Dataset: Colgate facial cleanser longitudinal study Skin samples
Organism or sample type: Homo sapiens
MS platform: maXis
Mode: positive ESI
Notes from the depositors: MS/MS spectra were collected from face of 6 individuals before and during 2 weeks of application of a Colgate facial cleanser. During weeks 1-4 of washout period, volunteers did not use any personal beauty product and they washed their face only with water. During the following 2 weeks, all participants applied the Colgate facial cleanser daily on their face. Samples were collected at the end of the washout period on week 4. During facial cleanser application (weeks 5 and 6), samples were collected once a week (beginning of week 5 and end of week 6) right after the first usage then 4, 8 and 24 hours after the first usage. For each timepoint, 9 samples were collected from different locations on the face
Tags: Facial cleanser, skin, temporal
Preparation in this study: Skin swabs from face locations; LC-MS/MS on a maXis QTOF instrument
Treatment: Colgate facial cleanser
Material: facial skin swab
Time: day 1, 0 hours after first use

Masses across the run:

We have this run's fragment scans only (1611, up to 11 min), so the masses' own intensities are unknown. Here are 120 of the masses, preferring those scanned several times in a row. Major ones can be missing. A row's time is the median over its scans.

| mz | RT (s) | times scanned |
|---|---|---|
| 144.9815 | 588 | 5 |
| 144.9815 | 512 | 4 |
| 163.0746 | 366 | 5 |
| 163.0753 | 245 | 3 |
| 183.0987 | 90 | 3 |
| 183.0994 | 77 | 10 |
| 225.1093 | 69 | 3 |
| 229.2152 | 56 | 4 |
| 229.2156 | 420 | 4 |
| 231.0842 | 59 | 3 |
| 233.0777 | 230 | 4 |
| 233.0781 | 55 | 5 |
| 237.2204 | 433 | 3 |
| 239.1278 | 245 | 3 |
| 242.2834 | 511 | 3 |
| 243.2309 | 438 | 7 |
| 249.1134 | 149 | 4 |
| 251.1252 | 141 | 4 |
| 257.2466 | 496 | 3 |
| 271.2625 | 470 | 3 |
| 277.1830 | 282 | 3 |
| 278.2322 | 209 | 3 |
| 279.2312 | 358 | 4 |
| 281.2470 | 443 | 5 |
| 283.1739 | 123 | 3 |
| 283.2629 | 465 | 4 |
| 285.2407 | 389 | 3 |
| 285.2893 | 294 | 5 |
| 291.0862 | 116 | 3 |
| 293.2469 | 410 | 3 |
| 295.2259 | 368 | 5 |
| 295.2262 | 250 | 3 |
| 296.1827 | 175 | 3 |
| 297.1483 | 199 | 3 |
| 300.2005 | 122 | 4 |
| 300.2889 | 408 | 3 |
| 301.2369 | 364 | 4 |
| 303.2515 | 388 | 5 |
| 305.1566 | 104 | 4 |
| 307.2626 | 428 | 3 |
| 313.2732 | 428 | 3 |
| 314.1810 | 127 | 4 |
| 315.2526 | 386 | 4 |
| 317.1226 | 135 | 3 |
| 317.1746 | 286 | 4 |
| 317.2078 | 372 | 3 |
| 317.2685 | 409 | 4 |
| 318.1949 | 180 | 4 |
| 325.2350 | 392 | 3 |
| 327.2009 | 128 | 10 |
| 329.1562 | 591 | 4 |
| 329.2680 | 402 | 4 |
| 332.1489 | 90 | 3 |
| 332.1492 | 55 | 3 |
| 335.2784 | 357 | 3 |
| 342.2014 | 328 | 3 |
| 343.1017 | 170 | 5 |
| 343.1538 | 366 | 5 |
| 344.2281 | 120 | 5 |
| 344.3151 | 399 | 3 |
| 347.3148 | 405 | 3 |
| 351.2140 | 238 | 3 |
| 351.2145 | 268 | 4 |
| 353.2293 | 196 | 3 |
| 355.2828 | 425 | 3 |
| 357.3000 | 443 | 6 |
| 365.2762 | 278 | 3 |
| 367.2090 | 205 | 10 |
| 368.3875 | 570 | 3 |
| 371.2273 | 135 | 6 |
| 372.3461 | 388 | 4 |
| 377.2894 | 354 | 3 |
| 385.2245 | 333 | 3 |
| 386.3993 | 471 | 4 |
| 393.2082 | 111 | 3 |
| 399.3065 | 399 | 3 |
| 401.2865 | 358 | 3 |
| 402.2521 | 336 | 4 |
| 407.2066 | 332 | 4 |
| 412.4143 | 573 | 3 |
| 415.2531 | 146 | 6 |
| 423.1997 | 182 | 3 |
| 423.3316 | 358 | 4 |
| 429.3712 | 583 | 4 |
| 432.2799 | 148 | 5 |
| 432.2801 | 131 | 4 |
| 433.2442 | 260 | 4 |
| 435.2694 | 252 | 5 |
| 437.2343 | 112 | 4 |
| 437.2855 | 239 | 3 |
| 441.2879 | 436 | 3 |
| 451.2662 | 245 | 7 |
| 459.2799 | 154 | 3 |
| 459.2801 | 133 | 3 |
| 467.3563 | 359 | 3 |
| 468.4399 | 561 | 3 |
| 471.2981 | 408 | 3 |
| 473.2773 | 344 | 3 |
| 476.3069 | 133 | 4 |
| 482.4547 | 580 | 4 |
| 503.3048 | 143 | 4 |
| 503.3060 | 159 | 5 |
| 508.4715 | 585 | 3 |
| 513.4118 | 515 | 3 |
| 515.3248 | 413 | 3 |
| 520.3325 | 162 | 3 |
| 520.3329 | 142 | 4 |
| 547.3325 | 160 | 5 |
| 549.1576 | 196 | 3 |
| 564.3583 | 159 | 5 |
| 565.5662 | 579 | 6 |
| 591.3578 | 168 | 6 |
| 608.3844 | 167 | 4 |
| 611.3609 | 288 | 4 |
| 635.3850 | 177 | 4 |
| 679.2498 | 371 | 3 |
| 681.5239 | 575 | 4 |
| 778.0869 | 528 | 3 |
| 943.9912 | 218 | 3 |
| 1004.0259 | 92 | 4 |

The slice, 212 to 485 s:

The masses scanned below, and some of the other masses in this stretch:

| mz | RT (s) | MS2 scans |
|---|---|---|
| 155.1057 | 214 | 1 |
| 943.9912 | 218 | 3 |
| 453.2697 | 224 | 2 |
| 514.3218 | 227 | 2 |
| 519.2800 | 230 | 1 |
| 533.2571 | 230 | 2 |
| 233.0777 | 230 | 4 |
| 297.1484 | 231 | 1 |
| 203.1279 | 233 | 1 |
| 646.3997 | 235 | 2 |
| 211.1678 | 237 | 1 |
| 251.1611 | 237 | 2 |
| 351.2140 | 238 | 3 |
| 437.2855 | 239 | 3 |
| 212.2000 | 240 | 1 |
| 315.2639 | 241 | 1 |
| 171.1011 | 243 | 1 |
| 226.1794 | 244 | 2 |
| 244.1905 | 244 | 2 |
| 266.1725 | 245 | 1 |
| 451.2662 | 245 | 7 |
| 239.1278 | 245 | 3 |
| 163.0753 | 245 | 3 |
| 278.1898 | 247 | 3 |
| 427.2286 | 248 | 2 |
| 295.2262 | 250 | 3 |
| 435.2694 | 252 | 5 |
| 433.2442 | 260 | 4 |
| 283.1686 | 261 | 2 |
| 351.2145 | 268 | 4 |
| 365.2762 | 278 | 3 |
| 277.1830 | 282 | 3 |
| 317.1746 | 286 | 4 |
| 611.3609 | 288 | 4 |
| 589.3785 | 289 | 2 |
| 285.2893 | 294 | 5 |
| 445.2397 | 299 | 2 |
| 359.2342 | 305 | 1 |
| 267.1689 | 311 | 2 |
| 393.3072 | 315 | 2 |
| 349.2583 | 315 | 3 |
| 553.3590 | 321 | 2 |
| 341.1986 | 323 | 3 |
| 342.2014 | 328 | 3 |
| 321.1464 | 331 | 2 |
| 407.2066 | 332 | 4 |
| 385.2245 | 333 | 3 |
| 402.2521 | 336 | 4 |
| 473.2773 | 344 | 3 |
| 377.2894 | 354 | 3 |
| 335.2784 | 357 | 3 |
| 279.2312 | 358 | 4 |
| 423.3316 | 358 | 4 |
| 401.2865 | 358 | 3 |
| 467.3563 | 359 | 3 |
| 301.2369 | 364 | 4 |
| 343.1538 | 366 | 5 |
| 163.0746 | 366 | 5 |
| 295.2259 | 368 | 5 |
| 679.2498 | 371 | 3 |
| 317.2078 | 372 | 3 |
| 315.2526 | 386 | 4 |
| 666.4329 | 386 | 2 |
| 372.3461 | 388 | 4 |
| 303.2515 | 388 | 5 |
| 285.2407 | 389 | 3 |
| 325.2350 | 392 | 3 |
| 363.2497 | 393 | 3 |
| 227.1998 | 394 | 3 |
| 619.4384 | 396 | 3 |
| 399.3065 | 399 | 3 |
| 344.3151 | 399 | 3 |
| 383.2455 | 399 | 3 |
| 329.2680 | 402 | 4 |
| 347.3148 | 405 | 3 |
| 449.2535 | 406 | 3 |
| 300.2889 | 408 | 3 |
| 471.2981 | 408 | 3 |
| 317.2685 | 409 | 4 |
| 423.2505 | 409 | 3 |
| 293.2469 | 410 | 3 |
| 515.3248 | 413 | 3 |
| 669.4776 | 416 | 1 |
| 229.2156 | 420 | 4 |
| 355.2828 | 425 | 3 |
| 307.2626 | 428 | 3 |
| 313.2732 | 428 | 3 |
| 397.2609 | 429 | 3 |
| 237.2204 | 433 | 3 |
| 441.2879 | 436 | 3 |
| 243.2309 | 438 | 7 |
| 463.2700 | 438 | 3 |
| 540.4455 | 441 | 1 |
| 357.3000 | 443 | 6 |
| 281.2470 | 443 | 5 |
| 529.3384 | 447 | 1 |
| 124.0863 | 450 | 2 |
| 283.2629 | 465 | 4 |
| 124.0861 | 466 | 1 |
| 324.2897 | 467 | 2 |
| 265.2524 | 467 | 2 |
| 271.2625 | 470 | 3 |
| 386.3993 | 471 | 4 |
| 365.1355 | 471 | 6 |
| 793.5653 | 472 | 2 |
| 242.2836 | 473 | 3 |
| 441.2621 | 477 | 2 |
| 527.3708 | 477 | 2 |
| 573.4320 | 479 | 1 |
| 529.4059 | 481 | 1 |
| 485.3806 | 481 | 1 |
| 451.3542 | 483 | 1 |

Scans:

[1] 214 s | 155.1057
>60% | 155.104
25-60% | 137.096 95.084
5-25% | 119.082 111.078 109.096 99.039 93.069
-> Godecke, C9H14O2, [M+H]+, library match (level 2). SMILES O=C1CC2(CCCCC2)CO1.
Fragment ions:
137.096 C9H13O+ loss of H2O
95.084 C7H11+ loss of C2H4O2
93.069 C7H9+ loss of C2H6O2

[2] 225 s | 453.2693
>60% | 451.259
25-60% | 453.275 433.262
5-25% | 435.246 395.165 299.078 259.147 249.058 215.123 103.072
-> Best ion formula, uncertain: C21H41O10+. A better scan would help confirm this. Much of the strong signal is not assigned to this ion.

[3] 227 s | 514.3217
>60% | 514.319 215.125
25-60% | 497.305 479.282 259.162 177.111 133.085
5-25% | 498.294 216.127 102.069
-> Ion formula C23H48NO11+; adduct and structure open. A better scan would help confirm this.

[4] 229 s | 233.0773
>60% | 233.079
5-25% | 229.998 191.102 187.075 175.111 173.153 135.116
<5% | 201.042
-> Best ion formula, uncertain: C11H14NaO4+. A better scan would help confirm this.

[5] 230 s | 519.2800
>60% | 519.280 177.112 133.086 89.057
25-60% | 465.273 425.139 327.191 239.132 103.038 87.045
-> Best ion formula, uncertain: C25H43O11+.

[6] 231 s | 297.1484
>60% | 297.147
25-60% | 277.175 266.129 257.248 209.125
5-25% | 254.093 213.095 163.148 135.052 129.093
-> Best ion formula, uncertain: C19H21O3+. Much of the strong signal is not assigned to this ion.

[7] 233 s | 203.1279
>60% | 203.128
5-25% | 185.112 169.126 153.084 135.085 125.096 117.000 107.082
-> Best ion formula, uncertain: C10H19O4+.

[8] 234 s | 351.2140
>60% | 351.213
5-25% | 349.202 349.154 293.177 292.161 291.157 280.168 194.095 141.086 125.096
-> Best ion formula, uncertain: C20H31O5+. A better scan would help confirm this.

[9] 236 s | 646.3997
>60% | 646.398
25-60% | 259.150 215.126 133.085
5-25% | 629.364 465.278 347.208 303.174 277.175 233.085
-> Ion formula C29H60NO14+; adduct and structure open. A better scan would help confirm this.

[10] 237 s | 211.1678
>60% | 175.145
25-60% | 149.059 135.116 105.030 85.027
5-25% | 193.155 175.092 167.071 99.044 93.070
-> Low-mass fragments fit 135.116 C10H15+, 93.070 C7H9+.

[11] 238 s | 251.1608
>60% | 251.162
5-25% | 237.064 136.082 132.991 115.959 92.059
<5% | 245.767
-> Best ion formula, uncertain: C13H24NaO3+. A better scan would help confirm this.

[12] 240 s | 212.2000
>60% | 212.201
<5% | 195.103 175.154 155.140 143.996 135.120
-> Best ion formula, uncertain: C13H26NO+.

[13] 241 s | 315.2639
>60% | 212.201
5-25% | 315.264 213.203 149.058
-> Tentatively 2-[3-(decanoylamino)propyl-dimethylazaniumyl]acetate, CCCCCCCCCC(=O)NCCC[N+](C)(C)CC(=O)[O-] (C17H34N2O3, [M+H]+).
Chance of each structure for C17H34N2O3 [M+H]+:
2-[3-(decanoylamino)propyl-dimethylazaniumyl]acetate, CCCCCCCCCC(=O)NCCC[N+](C)(C)CC(=O)[O-]: 0.53
something else: 0.47
Fragment ions:
315.264 C17H35N2O3+ (precursor)
212.201 C13H26NO+ loss of C4H9NO2
149.058 C9H9O2+

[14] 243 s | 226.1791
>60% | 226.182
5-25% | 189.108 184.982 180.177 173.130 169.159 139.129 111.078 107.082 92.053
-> Best ion formula, uncertain: C13H24NO2+. A better scan would help confirm this.

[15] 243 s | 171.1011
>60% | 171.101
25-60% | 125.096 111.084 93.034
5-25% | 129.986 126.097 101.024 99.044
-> Ion C9H15O3+, likely [M+H]+ of C9H14O3; structure open.
Chance of each structure for C9H14O3 [M+H]+:
3-pentoxy-3H-furan-2-one, CCCCCOC1C=COC1=O: 0.18
3-Hexenyl pyruvate, CCC=CCCOC(=O)C(C)=O: 0.06
3-acetyl-3,4,5-trimethyloxolan-2-one, CC(=O)C1(C)C(=O)OC(C)C1C: 0.04
3-acetyl-3-propyloxolan-2-one, CCCC1(C(C)=O)CCOC1=O: 0.03
something else: 0.69
Fragment ions:
171.101 C9H15O3+ (precursor)
125.096 C8H13O+ loss of CH2O2
101.024 C4H5O3+ loss of C5H10
99.044 C5H7O2+ loss of C4H8O
93.034 C6H5O+

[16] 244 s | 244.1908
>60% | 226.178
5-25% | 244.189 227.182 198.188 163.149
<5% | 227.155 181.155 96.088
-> Ion formula C13H26NO3+; adduct and structure open. A better scan would help confirm this.

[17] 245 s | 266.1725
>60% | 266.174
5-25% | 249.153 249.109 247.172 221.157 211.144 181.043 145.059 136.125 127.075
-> Best ion formula, uncertain: C15H24NO3+. A better scan would help confirm this.

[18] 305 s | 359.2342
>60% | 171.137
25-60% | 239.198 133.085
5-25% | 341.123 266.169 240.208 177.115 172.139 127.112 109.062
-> Low-mass fragments fit 127.112 C8H15O+.

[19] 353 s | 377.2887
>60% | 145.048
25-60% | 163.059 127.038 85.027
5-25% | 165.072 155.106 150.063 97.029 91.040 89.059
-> Ion C20H41O6+, likely [M+H]+ of C20H40O6; structure open. Likely class: Fatty Acyls.
Chance of each structure for C20H40O6 [M+H]+:
2-(hydroxymethyl)-6-tetradecoxyoxane-3,4,5-triol, CCCCCCCCCCCCCCOC1OC(CO)C(O)C(O)C1O: 0.50
2-[(1R)-1,2-dihydroxyethyl]-5-tetradecoxyoxolane-3,4-diol, CCCCCCCCCCCCCCOC1OC(C(O)CO)C(O)C1O: 0.04
something else: 0.46
Fragment ions:
163.059 C6H11O5+
155.106 C9H15O2+
145.048 C6H9O4+
127.038 C6H7O3+
97.029 C5H5O2+
91.040 C3H7O3+
89.059 C4H9O2+
85.027 C4H5O2+

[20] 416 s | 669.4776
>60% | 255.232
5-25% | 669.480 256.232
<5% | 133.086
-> Ion formula C34H69O12+; adduct and structure open. Likely class: Fatty Acyls.
Fragment ions:
669.480 C34H69O12+ (precursor)
255.232 C16H31O2+
133.086 C6H13O3+

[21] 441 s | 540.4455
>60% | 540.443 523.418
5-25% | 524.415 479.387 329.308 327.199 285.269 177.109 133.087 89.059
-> Ion formula C28H62NO8+; adduct and structure open. This ion alone may not settle the call.
Fragment ions:
540.443 C28H62NO8+ (precursor)
524.415 C27H58NO8+ loss of CH4
523.418 C28H59O8+ loss of NH3
327.199 C14H31O8+

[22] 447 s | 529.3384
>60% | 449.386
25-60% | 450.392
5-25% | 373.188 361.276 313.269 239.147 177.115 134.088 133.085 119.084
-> Ion C25H53O9S+, likely [M+H]+ of C25H52O9S; structure open. Likely class: Organic sulfuric acids and derivatives. A better scan would help confirm this.
Chance of each structure for C25H52O9S [M+H]+:
CCCCCCCCCCCCCCCOCCOCCOCCOCCOCCOS(=O)(=O)O: 0.38
something else: 0.62
Fragment ions:
449.386 C25H53O6+ loss of SO3
373.188 C15H33O8S+ loss of C10H20O
133.085 C6H13O3+
119.084 C9H11+

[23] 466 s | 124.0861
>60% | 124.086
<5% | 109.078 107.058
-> Ion formula C6H10N3+; adduct and structure open. A better scan would help confirm this.

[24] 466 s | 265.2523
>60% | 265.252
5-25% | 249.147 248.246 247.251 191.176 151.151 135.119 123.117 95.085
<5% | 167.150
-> Ion formula C18H33O+; adduct and structure open. A better scan would help confirm this.

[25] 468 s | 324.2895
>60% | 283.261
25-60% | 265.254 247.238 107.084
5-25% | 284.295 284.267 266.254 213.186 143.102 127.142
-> Ion formula C20H38NO2+; adduct and structure open.

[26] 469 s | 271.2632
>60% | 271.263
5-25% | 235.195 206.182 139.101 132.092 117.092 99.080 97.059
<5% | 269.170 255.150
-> Best ion formula, uncertain: C17H35O2+.

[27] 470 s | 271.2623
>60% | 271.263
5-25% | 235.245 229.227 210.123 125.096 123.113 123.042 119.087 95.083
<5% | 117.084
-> Best ion formula, uncertain: C17H35O2+.

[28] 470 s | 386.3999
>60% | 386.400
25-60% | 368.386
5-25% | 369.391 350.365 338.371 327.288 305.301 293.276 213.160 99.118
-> Best ion formula, uncertain: C24H52NO2+.

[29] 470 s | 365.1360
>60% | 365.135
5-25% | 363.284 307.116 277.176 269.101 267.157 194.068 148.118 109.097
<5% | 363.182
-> Best ion formula, uncertain: C20H22NaO5+. A better scan would help confirm this.

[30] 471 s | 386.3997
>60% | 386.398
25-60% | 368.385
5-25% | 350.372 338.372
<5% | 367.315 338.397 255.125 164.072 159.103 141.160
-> Best ion formula, uncertain: C24H52NO2+.

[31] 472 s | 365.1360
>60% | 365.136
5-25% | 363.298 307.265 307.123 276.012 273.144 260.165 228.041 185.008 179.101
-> Best ion formula, uncertain: C20H22NaO5+. A better scan would help confirm this.

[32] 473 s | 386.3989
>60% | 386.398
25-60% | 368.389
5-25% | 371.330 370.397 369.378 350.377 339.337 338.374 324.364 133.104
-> Ion C24H52NO2+, likely [M+H]+ of C24H51NO2; structure open.
Fragment ions:
386.398 C24H52NO2+ (precursor)
368.389 C24H50NO+ loss of H2O
350.377 C24H48N+ loss of 2 H2O
324.364 C22H46N+ loss of C2H6O2

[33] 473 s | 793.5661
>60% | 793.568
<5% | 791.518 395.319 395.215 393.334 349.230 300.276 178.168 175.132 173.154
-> Best ion formula, uncertain: C40H82NaO13+. This ion alone may not settle the call.

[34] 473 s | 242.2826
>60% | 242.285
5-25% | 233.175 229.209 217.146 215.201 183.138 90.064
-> Best ion formula, uncertain: C16H36N+. A better scan would help confirm this.

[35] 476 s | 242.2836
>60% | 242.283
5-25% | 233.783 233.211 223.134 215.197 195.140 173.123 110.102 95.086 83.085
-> Best ion formula, uncertain: C16H36N+.

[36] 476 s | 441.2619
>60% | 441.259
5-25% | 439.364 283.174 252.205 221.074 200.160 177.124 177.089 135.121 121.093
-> Best ion formula, uncertain: C27H37O5+. A better scan would help confirm this.

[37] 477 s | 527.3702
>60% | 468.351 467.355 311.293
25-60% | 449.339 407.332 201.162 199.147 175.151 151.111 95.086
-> Best ion formula, uncertain: C33H51O5+.

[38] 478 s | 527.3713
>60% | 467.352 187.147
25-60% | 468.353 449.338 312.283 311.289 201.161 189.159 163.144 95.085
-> Best ion formula, uncertain: C33H51O5+. Much of the strong signal is not assigned to this ion.

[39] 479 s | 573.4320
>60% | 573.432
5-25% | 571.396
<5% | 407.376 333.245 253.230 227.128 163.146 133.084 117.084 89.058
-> Ion formula C30H62NaO8+; adduct and structure open. This ion alone may not settle the call.

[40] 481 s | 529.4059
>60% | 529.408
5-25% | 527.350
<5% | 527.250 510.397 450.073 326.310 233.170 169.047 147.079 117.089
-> Ion formula C28H58NaO7+; adduct and structure open. This ion alone may not settle the call.

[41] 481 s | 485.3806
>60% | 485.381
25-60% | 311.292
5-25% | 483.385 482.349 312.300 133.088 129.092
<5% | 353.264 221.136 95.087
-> Ion C26H54NaO6+, likely [M+Na]+ of C26H54O6; structure open. This ion alone may not settle the call.
Fragment ions:
485.381 C26H54NaO6+ (precursor)
353.264 C19H38NaO4+ loss of C7H16O2
311.292 C20H39O2+
129.092 C7H13O2+

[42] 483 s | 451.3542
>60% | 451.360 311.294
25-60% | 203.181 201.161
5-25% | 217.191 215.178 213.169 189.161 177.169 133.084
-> Ion formula C31H47O2+; adduct and structure open. A better scan would help confirm this. Much of the strong signal is not assigned to this ion.

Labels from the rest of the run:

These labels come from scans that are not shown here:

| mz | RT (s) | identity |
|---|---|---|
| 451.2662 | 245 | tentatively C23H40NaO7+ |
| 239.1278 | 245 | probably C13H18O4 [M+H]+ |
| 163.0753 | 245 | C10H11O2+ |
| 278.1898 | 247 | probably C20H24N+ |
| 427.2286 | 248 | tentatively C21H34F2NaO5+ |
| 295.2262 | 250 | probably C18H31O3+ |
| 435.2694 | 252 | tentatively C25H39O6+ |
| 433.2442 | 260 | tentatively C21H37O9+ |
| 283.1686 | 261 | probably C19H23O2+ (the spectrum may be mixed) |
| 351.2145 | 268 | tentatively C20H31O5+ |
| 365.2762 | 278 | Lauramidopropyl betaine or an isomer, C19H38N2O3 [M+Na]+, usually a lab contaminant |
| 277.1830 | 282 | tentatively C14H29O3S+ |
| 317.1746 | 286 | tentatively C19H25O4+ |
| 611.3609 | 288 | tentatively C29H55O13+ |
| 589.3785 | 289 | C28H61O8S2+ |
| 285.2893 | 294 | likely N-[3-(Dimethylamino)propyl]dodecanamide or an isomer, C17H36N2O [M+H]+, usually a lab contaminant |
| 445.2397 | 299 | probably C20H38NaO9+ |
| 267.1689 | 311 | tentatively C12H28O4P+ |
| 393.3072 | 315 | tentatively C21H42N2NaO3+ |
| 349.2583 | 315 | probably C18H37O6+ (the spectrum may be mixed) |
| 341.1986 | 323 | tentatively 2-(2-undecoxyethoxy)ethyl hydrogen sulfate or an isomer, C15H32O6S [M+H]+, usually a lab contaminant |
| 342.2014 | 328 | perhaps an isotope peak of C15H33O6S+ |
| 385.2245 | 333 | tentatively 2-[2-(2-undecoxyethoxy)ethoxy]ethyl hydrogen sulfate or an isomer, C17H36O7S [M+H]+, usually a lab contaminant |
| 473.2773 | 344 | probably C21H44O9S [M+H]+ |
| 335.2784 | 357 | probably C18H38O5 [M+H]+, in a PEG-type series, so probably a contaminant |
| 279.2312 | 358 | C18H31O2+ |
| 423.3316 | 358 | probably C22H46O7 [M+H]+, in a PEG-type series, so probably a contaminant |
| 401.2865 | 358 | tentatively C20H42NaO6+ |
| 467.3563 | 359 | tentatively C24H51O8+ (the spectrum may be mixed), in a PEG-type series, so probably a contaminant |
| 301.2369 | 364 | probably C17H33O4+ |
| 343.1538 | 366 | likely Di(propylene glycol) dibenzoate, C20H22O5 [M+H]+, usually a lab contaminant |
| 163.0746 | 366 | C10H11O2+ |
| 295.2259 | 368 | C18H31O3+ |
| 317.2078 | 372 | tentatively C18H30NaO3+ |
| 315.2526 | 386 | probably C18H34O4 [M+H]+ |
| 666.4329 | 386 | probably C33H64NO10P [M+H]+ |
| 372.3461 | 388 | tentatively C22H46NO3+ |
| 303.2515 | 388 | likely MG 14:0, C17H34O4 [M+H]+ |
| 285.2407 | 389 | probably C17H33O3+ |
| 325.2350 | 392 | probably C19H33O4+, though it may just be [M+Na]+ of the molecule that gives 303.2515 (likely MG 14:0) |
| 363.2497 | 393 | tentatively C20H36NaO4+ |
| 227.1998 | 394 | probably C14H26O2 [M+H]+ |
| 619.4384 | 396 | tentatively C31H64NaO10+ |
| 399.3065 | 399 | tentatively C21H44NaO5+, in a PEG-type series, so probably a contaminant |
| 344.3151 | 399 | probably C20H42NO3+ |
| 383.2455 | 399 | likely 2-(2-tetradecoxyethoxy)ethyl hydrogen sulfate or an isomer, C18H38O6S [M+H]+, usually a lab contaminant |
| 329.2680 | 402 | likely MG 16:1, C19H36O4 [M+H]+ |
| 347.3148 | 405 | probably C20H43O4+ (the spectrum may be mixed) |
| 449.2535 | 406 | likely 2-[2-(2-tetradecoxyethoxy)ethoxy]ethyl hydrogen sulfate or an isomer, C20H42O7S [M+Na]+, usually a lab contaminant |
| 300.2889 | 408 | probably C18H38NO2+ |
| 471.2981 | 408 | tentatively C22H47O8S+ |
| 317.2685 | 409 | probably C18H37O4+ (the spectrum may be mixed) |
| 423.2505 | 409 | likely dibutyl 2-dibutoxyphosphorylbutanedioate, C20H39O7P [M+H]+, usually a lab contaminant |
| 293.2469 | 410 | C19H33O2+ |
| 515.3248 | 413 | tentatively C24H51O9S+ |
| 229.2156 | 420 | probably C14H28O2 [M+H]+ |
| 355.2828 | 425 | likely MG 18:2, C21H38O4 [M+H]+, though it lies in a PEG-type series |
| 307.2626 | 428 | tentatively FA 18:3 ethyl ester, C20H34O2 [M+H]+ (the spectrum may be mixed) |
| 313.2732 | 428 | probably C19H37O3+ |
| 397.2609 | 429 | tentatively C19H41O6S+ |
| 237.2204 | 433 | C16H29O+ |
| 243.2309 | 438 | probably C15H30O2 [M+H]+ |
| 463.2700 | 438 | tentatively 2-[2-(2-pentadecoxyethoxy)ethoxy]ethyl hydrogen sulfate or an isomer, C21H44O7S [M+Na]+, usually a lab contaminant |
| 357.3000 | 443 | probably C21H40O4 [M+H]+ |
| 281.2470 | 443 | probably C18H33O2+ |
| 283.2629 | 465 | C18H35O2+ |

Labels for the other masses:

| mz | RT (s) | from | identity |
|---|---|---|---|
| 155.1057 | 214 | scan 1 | putatively Godecke, C9H14O2 [M+H]+ |
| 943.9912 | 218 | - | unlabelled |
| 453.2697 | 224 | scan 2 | tentatively C21H41O10+ (the spectrum may be mixed) |
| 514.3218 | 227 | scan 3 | probably C23H48NO11+ |
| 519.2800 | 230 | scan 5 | tentatively C25H43O11+ |
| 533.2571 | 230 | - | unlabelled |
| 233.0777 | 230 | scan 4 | tentatively C11H14NaO4+ |
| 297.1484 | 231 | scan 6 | tentatively C19H21O3+ (the spectrum may be mixed) |
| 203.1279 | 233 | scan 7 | tentatively C10H19O4+ |
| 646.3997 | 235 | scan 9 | probably C29H60NO14+ |
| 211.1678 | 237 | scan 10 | unlabelled |
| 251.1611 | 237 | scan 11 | tentatively C13H24NaO3+ |
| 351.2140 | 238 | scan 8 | tentatively C20H31O5+ |
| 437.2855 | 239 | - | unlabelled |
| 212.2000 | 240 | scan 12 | tentatively C13H26NO+ |
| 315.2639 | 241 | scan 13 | tentatively 2-[3-(decanoylamino)propyl-dimethylazaniumyl]acetate, C17H34N2O3 [M+H]+, usually a lab contaminant |
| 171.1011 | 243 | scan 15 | probably C9H14O3 [M+H]+ |
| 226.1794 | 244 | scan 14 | tentatively C13H24NO2+ |
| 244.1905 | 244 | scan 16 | probably C13H26NO3+ |
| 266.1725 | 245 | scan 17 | tentatively C15H24NO3+ |
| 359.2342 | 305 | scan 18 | unlabelled |
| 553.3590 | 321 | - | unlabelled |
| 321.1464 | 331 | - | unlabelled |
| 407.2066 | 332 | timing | probably [M+Na]+ of the molecule that gives 385.2245 (C17H36O7S), usually a lab contaminant |
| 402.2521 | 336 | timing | probably [M+NH4]+ of the molecule that gives 385.2245 (C17H36O7S), usually a lab contaminant |
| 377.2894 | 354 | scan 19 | probably C20H40O6 [M+H]+ |
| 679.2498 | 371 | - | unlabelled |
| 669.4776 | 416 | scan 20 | C34H69O12+ |
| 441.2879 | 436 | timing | probably [M+H]+ of the molecule that gives 463.2700 (C21H44O7S), usually a lab contaminant |
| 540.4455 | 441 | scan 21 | probably C28H62NO8+ |
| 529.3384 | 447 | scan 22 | probably C25H52O9S [M+H]+ |
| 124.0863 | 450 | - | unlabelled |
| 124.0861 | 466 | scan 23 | probably C6H10N3+ |
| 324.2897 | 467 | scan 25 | probably C20H38NO2+ |
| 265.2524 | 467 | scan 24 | probably C18H33O+ |
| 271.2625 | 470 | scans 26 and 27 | tentatively C17H35O2+ |
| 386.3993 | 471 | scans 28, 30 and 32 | probably C24H51NO2 [M+H]+ |
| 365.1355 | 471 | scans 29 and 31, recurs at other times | tentatively C20H22NaO5+ (perhaps background, or a peak's tail) |
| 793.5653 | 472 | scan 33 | tentatively C40H82NaO13+ |
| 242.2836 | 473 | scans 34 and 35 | tentatively C16H36N+ |
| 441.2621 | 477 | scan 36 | tentatively C27H37O5+ |
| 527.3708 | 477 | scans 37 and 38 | tentatively C33H51O5+ |
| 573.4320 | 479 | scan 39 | probably C30H62NaO8+ |
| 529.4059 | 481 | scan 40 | probably C28H58NaO7+ |
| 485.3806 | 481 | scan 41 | probably C26H54O6 [M+Na]+ |
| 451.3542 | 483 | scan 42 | probably C31H47O2+ (the spectrum may be mixed) |

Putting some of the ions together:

- At 333 s, 3 masses probably come from one molecule, tentatively 2-[2-(2-undecoxyethoxy)ethoxy]ethyl hydrogen sulfate or an isomer (C17H36O7S), usually a lab contaminant: 385.2245 [M+H]+, 407.2066 [M+Na]+ and 402.2521 [M+NH4]+.
- At 438 s, 2 masses probably come from one molecule, tentatively 2-[2-(2-pentadecoxyethoxy)ethoxy]ethyl hydrogen sulfate or an isomer (C21H44O7S), usually a lab contaminant: 463.2700 [M+Na]+ and 441.2879 [M+H]+.